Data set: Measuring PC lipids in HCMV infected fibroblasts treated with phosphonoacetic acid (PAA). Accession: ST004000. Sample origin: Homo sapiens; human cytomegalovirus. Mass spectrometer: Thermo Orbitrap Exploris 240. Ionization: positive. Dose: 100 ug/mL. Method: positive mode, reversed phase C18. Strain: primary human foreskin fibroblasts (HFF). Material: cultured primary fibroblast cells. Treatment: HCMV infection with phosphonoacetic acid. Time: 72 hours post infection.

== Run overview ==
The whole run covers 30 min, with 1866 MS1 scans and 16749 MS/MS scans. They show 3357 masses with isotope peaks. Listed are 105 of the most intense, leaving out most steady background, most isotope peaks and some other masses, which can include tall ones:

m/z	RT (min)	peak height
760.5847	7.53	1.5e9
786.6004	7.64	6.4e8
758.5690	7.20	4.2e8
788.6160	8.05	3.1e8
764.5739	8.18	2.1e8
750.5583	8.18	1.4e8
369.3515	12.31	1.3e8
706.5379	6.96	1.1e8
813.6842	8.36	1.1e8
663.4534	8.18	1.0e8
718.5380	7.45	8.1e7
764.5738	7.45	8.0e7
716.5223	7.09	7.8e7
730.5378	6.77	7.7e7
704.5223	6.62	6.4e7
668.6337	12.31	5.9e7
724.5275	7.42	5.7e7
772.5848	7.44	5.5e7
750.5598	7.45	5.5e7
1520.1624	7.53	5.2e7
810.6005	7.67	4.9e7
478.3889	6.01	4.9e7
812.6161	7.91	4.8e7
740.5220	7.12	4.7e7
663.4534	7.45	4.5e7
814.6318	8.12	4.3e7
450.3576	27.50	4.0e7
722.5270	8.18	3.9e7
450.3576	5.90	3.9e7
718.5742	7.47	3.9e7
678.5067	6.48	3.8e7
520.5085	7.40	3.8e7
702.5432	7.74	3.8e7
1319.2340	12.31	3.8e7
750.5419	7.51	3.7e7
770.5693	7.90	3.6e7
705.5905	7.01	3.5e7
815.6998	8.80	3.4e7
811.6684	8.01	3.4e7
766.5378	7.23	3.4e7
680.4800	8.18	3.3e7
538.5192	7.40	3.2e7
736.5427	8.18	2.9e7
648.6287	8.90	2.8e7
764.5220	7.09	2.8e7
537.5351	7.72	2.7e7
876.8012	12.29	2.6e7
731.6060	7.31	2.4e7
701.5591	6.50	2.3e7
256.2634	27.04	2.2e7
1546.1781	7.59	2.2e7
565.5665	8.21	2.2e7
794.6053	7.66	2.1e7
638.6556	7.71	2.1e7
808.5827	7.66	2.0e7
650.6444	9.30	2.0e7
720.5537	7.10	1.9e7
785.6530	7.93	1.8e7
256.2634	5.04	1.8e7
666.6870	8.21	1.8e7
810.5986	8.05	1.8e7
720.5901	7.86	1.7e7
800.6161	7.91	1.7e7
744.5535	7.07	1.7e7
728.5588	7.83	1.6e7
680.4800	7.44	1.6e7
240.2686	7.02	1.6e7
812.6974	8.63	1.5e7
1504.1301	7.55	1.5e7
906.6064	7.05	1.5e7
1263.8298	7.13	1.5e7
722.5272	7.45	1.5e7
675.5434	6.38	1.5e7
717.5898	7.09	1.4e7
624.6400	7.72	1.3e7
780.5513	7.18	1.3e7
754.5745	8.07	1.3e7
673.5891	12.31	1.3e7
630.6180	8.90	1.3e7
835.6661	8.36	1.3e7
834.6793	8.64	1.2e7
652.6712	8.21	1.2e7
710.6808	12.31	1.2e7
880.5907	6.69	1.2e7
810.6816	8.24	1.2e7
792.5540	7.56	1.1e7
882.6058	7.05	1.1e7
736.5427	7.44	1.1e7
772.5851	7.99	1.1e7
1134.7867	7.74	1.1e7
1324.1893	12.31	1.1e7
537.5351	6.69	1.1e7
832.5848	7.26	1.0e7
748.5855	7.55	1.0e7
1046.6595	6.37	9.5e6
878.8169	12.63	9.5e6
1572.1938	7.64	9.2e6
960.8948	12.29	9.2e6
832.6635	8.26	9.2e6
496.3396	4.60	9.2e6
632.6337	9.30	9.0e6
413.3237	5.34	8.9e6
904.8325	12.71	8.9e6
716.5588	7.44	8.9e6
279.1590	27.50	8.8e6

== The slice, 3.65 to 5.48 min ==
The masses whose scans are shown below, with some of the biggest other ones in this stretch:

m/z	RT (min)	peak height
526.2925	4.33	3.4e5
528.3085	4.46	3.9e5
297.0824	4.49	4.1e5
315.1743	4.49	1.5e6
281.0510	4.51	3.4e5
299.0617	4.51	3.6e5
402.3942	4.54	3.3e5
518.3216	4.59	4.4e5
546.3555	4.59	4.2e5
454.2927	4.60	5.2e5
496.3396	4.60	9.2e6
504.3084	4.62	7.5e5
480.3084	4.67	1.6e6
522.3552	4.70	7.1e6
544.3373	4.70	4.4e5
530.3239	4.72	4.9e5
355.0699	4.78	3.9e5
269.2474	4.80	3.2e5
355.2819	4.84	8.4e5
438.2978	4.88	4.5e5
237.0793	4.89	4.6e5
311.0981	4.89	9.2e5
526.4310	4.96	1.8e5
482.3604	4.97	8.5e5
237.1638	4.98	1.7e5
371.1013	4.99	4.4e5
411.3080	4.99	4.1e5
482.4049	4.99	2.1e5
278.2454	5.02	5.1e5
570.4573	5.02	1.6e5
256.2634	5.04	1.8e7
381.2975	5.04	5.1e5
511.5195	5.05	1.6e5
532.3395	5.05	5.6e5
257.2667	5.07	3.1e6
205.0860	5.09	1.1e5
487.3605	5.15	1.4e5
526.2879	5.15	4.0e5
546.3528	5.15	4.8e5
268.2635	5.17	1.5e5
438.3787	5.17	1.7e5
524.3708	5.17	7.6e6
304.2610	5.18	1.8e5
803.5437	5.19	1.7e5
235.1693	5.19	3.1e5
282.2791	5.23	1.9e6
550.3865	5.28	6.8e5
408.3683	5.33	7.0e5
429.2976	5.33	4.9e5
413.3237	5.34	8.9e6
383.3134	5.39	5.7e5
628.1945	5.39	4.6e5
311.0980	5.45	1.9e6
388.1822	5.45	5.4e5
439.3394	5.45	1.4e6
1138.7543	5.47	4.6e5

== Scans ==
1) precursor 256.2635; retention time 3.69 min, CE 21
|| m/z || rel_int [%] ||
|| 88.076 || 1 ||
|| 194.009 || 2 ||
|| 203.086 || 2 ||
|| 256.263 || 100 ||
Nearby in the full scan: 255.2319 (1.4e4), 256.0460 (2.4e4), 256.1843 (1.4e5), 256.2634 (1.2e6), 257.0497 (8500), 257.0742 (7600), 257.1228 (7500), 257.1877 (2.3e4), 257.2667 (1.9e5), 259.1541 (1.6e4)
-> Ion formula C16H34NO+; adduct and structure open. This scan alone may not settle the call.

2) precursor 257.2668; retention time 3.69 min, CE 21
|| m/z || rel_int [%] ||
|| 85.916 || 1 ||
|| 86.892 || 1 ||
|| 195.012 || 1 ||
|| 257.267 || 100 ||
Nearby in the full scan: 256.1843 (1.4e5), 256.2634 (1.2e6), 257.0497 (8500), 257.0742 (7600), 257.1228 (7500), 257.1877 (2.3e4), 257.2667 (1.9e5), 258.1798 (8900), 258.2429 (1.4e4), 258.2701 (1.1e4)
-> Tentative composition C16H34NO+. What was isolated is the M+1 isotope of that ion.

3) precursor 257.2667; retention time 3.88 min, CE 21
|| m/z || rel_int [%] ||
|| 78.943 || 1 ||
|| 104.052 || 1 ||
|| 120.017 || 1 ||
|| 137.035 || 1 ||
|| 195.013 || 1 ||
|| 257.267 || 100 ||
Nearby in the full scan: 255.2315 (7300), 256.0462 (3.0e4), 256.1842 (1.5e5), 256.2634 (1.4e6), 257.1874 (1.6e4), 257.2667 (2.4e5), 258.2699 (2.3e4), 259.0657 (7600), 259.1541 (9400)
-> Tentative composition C16H34NO+. What was isolated is the M+1 isotope of that ion.

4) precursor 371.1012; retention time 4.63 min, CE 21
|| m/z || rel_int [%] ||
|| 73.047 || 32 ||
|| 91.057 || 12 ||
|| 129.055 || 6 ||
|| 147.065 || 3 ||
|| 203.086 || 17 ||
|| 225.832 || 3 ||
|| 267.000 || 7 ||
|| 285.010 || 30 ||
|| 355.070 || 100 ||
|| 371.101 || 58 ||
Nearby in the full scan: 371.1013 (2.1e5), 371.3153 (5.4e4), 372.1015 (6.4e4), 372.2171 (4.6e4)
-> Likely siloxane background ion.

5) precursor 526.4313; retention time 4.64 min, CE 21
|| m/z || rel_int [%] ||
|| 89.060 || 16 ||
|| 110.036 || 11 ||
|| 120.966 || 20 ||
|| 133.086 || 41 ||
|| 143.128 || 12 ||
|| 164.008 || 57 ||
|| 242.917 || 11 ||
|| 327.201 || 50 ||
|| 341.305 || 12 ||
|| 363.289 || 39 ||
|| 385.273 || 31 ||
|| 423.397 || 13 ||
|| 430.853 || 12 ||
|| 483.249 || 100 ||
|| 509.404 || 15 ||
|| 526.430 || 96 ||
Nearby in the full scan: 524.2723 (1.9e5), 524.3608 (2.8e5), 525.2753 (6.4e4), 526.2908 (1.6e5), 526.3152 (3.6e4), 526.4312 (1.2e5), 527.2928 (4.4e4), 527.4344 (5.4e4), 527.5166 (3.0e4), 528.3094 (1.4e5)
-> C27H60NO8+; most likely C27H56O8 as [M+NH4]+. No structure assigned. The spectrum may be mixed.

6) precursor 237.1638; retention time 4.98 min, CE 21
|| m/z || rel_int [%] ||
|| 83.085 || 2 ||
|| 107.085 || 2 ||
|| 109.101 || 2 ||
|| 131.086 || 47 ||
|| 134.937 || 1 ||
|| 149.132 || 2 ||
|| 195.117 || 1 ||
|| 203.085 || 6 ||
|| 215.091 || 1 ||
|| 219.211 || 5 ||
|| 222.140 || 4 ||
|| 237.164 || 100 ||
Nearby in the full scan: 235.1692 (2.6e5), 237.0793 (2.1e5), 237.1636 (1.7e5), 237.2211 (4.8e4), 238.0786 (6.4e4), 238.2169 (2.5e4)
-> Tentative composition C18H21+. The spectrum may be mixed.
Peak formulas, by exact mass:
- 237.164 precursor
- 149.132 C11H17+
- 131.086 C10H11+
- 109.101 C8H13+
- 107.085 C8H11+

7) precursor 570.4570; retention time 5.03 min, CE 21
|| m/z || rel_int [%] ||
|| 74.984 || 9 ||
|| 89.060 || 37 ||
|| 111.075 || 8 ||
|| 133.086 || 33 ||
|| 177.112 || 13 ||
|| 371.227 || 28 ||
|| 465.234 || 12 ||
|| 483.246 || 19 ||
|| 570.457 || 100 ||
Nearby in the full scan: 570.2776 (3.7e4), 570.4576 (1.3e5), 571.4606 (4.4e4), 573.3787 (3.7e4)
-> C29H64NO9+; most likely C29H60O9 as [M+NH4]+. No structure assigned. Class: Organooxygen compounds.
Peak formulas, by exact mass:
- 570.457 precursor
- 371.227 C16H35O9+
- 177.112 C8H17O4+
- 133.086 C6H13O3+
- 89.060 C4H9O2+
Structure candidates for C29H60O9 [M+NH4]+, most likely first:
- CCCCCCCCCCCC(C)OCCOCCOCCOCCOCCOCCOCCOCCO: 26%
- CCCCCCCCCCCCCOCCOCCOCCOCCOCCOCCOCCOCCO: 14%
- CCCCCCCCCCC(CC)OCCOCCOCCOCCOCCOCCOCCOCCO (in silico): 4%
- CCCCCCC(CCCCCC)OCCOCCOCCOCCOCCOCCOCCOCCO (in silico): 3%
- none of these: 53%

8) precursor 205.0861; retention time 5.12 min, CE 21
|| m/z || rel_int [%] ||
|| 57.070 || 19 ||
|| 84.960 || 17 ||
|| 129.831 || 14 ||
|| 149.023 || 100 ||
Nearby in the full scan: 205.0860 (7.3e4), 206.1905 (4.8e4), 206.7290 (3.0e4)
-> Ion formula C12H13O3+; adduct and structure open.
Peak formulas, by exact mass:
- 149.023 C8H5O3+
- 57.070 C4H9+

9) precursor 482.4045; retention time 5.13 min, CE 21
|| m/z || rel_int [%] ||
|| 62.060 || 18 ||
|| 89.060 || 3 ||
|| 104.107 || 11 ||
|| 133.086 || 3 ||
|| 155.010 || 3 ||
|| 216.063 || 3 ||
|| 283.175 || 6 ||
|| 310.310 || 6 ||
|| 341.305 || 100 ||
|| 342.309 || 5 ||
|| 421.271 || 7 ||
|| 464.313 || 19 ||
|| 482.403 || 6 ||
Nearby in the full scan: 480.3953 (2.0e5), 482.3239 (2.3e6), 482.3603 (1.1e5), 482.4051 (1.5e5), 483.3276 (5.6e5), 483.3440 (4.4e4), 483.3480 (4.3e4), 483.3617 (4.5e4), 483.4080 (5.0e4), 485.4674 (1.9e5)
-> Tentative composition C25H56NO7+. This scan alone may not settle the call. The spectrum may be mixed.

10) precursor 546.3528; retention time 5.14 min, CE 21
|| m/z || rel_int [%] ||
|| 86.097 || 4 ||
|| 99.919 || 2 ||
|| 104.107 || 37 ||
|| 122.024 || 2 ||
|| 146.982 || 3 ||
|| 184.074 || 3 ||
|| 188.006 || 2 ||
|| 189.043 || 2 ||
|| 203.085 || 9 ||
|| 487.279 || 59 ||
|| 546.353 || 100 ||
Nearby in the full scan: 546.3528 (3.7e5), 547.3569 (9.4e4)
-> Tentatively the lipid LPC 18:0 (C26H54NO7P, [M+Na]+).
Peak formulas, by exact mass:
- 546.353 precursor
- 487.279 C23H45NaO7P+
- 146.982 C2H5NaO4P+
- 104.107 C5H14NO+
- 86.097 C5H12N+

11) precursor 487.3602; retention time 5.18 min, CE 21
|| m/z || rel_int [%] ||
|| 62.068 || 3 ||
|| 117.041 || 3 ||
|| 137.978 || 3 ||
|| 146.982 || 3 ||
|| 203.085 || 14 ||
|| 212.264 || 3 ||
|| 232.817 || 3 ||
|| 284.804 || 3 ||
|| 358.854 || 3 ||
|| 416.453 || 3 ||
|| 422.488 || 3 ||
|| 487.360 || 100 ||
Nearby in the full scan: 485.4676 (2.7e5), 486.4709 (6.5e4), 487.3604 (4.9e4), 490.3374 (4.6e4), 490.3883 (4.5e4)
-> Tentative composition C25H52NaO7+. Another ion of the same compound would help confirm this.

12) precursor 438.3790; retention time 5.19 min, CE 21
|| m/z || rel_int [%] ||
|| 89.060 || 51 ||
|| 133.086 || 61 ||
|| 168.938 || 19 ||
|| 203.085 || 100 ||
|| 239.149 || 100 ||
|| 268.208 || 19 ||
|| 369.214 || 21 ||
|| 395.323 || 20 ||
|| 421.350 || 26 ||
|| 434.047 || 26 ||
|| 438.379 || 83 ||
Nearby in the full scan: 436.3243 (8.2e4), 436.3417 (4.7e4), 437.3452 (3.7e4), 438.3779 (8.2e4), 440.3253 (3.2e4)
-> C23H52NO6+; most likely C23H48O6 as [M+NH4]+. No structure assigned.

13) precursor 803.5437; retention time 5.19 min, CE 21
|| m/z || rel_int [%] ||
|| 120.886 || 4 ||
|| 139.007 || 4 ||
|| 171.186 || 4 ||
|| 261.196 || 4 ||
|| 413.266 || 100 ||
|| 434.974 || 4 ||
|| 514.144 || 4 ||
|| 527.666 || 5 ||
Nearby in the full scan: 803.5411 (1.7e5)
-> Tentative composition C48H76NaO8+.
Peak formulas, by exact mass:
- 413.266 C24H38NaO4+

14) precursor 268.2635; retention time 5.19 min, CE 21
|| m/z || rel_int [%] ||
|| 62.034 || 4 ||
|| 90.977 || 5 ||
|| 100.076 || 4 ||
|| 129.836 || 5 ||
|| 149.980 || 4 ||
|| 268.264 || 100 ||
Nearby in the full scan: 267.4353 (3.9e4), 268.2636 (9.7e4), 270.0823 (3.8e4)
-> Ion formula C17H34NO+; adduct and structure open. This scan alone may not settle the call.

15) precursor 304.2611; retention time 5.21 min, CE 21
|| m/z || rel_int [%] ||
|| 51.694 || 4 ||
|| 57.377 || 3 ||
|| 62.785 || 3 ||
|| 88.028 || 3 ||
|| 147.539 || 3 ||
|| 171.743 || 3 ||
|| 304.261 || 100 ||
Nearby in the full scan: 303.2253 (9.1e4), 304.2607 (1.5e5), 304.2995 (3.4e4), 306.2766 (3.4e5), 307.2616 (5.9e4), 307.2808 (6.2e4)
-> Ion formula C18H35NNaO+; adduct and structure open. Another ion of the same compound would help confirm this.

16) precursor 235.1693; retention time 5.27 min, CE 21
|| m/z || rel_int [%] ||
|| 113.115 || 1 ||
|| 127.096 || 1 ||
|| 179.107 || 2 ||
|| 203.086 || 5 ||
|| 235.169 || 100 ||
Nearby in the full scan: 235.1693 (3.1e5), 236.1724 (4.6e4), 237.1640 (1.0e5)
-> Tentative composition C15H23O2+.

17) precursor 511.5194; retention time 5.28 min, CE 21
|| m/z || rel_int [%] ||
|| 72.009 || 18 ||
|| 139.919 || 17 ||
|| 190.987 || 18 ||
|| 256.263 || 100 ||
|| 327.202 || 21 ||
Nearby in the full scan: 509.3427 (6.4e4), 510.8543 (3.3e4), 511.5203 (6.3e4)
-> This mass peaks at the same time as that of scan 1, and together they fit one molecule, C16H33NO, as [M+H]+ there and [2M+H]+ here. So this ion is probably C32H67N2O2+.
Peak formulas, by exact mass:
- 256.263 C16H34NO+

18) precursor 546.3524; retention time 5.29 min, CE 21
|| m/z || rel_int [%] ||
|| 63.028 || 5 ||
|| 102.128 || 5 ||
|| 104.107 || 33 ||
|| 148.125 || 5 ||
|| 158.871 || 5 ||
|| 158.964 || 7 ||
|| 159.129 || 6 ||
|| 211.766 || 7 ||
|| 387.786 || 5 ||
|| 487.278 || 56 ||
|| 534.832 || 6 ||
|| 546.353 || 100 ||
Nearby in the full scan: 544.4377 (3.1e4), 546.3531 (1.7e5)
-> Tentatively the lipid LPC 18:0 (C26H54NO7P, [M+Na]+).
Peak formulas, by exact mass:
- 546.353 precursor
- 487.278 C23H45NaO7P+
- 104.107 C5H14NO+
- 102.128 C6H16N+

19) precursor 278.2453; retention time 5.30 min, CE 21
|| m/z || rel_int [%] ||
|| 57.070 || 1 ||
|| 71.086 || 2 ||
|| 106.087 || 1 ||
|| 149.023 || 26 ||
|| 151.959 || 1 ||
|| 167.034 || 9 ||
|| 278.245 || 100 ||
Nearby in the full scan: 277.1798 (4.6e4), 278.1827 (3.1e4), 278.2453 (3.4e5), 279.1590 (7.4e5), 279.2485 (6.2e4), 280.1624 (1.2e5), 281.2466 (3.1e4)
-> This mass peaks at the same time as that of scan 1, and the two masses fit one molecule, C16H33NO, as [M+H]+ there and [M+Na]+ here. Going by this scan only: No annotation.

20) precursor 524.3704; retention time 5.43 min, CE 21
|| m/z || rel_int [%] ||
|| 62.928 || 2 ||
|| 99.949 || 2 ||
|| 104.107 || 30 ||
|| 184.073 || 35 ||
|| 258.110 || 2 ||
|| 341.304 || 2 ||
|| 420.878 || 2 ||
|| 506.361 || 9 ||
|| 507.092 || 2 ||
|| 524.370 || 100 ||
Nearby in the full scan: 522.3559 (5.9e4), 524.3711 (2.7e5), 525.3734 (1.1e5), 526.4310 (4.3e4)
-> This mass peaks at the same time as that of scan 10, and the two masses fit one molecule, C26H54NO7P, as [M+Na]+ there and [M+H]+ here. lysophosphatidylcholine; LPC 18:0; C26H54NO7P; [M+H]+. Branching and the place of the chain on the backbone are not determined.
Peak formulas, by exact mass:
- 524.370 precursor
- 506.361 C26H53NO6P+
- 341.304 C21H41O3+
- 258.110 C8H21NO6P+
- 184.073 C5H15NO4P+
- 104.107 C5H14NO+

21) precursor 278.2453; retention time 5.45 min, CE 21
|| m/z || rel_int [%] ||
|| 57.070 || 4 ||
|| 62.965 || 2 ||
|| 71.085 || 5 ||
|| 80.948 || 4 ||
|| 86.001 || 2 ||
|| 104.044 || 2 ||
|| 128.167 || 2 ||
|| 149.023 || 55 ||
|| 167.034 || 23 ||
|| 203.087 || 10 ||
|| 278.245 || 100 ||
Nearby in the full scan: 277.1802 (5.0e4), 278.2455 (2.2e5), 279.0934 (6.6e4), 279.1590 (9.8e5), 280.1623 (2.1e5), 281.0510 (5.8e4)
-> This mass peaks at the same time as that of scan 1, and together they fit one molecule, C16H33NO, as [M+H]+ there and [M+Na]+ here. From this scan alone: No annotation.

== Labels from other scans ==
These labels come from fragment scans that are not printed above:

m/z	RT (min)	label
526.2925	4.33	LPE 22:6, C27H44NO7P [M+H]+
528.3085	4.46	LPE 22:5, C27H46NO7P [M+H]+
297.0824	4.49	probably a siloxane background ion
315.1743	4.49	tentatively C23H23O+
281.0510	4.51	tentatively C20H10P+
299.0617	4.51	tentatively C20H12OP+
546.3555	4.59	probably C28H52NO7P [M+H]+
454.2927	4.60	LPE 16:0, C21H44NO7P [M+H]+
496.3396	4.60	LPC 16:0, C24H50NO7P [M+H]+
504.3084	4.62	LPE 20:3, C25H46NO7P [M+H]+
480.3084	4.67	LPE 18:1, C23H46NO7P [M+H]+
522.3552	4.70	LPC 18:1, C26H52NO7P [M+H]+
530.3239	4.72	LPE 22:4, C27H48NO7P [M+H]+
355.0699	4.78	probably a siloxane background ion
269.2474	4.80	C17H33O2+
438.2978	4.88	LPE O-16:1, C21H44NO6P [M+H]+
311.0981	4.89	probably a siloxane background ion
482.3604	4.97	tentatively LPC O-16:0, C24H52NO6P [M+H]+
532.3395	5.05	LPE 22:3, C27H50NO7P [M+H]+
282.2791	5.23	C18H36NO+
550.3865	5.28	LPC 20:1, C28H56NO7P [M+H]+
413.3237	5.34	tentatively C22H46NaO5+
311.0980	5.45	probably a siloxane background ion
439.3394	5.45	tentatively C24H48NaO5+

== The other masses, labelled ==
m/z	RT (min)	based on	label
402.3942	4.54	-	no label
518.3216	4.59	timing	probably [M+Na]+ of the molecule that gives 496.3396 (LPC 16:0)
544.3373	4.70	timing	probably [M+Na]+ of the molecule that gives 522.3552 (LPC 18:1)
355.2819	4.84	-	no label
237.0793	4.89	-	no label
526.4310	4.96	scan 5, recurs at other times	probably C27H56O8 [M+NH4]+ (the spectrum may be mixed) (perhaps background, or a peak's tail)
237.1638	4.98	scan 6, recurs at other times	tentatively C18H21+ (the spectrum may be mixed) (perhaps background, or a peak's tail)
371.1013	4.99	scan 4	probably a siloxane background ion
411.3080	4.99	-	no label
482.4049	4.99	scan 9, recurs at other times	tentatively C25H56NO7+ (the spectrum may be mixed) (perhaps background, or a peak's tail)
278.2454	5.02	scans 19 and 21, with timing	probably [M+Na]+ of the molecule that gives 256.2634 (C16H33NO)
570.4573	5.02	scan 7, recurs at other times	probably C29H60O9 [M+NH4]+ (perhaps background, or a peak's tail)
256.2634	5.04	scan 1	probably C16H34NO+, which with 278.2454 and 511.5195 fits [M+H]+ of C16H33NO
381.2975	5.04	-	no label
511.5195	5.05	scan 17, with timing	probably [2M+H]+ of the molecule that gives 256.2634 (C16H33NO)
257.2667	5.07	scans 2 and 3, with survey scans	probably an isotope peak of 256.2634
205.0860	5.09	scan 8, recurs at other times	C12H13O3+ (perhaps background, or a peak's tail)
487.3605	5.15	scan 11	tentatively C25H52NaO7+
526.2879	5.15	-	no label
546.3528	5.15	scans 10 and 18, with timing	probably [M+Na]+ of the molecule that gives 524.3708 (LPC 18:0)
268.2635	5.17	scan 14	probably C17H34NO+
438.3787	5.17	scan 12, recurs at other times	probably C23H48O6 [M+NH4]+ (perhaps background, or a peak's tail)
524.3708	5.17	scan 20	LPC 18:0, C26H54NO7P [M+H]+
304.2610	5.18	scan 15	probably C18H35NNaO+
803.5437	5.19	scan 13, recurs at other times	tentatively C48H76NaO8+ (perhaps background, or a peak's tail)
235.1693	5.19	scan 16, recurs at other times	tentatively C15H23O2+ (perhaps background, or a peak's tail)
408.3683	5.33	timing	probably [M+NH4]+ of the molecule that gives 413.3237 (tentatively C22H46O5)
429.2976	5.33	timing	probably [M+K]+ of the molecule that gives 413.3237 (tentatively C22H46O5)
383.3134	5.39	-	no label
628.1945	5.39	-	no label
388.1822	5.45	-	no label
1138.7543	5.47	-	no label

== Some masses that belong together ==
- At 4.60 min, 2 masses probably come from one molecule, LPC 16:0 (C24H50NO7P): 496.3396 [M+H]+ and 518.3216 [M+Na]+.
- At 4.70 min, 2 masses probably come from one molecule, LPC 18:1 (C26H52NO7P): 522.3552 [M+H]+ and 544.3373 [M+Na]+.
- At 5.04 min, 3 masses probably come from one molecule, C16H33NO: 256.2634 [M+H]+, 278.2454 [M+Na]+ and 511.5195 [2M+H]+.
- At 5.17 min, 2 masses probably come from one molecule, LPC 18:0 (C26H54NO7P): 524.3708 [M+H]+ and 546.3528 [M+Na]+.
- At 5.34 min, 3 masses probably come from one molecule, C22H46O5: 413.3237 [M+Na]+, 408.3683 [M+NH4]+ and 429.2976 [M+K]+.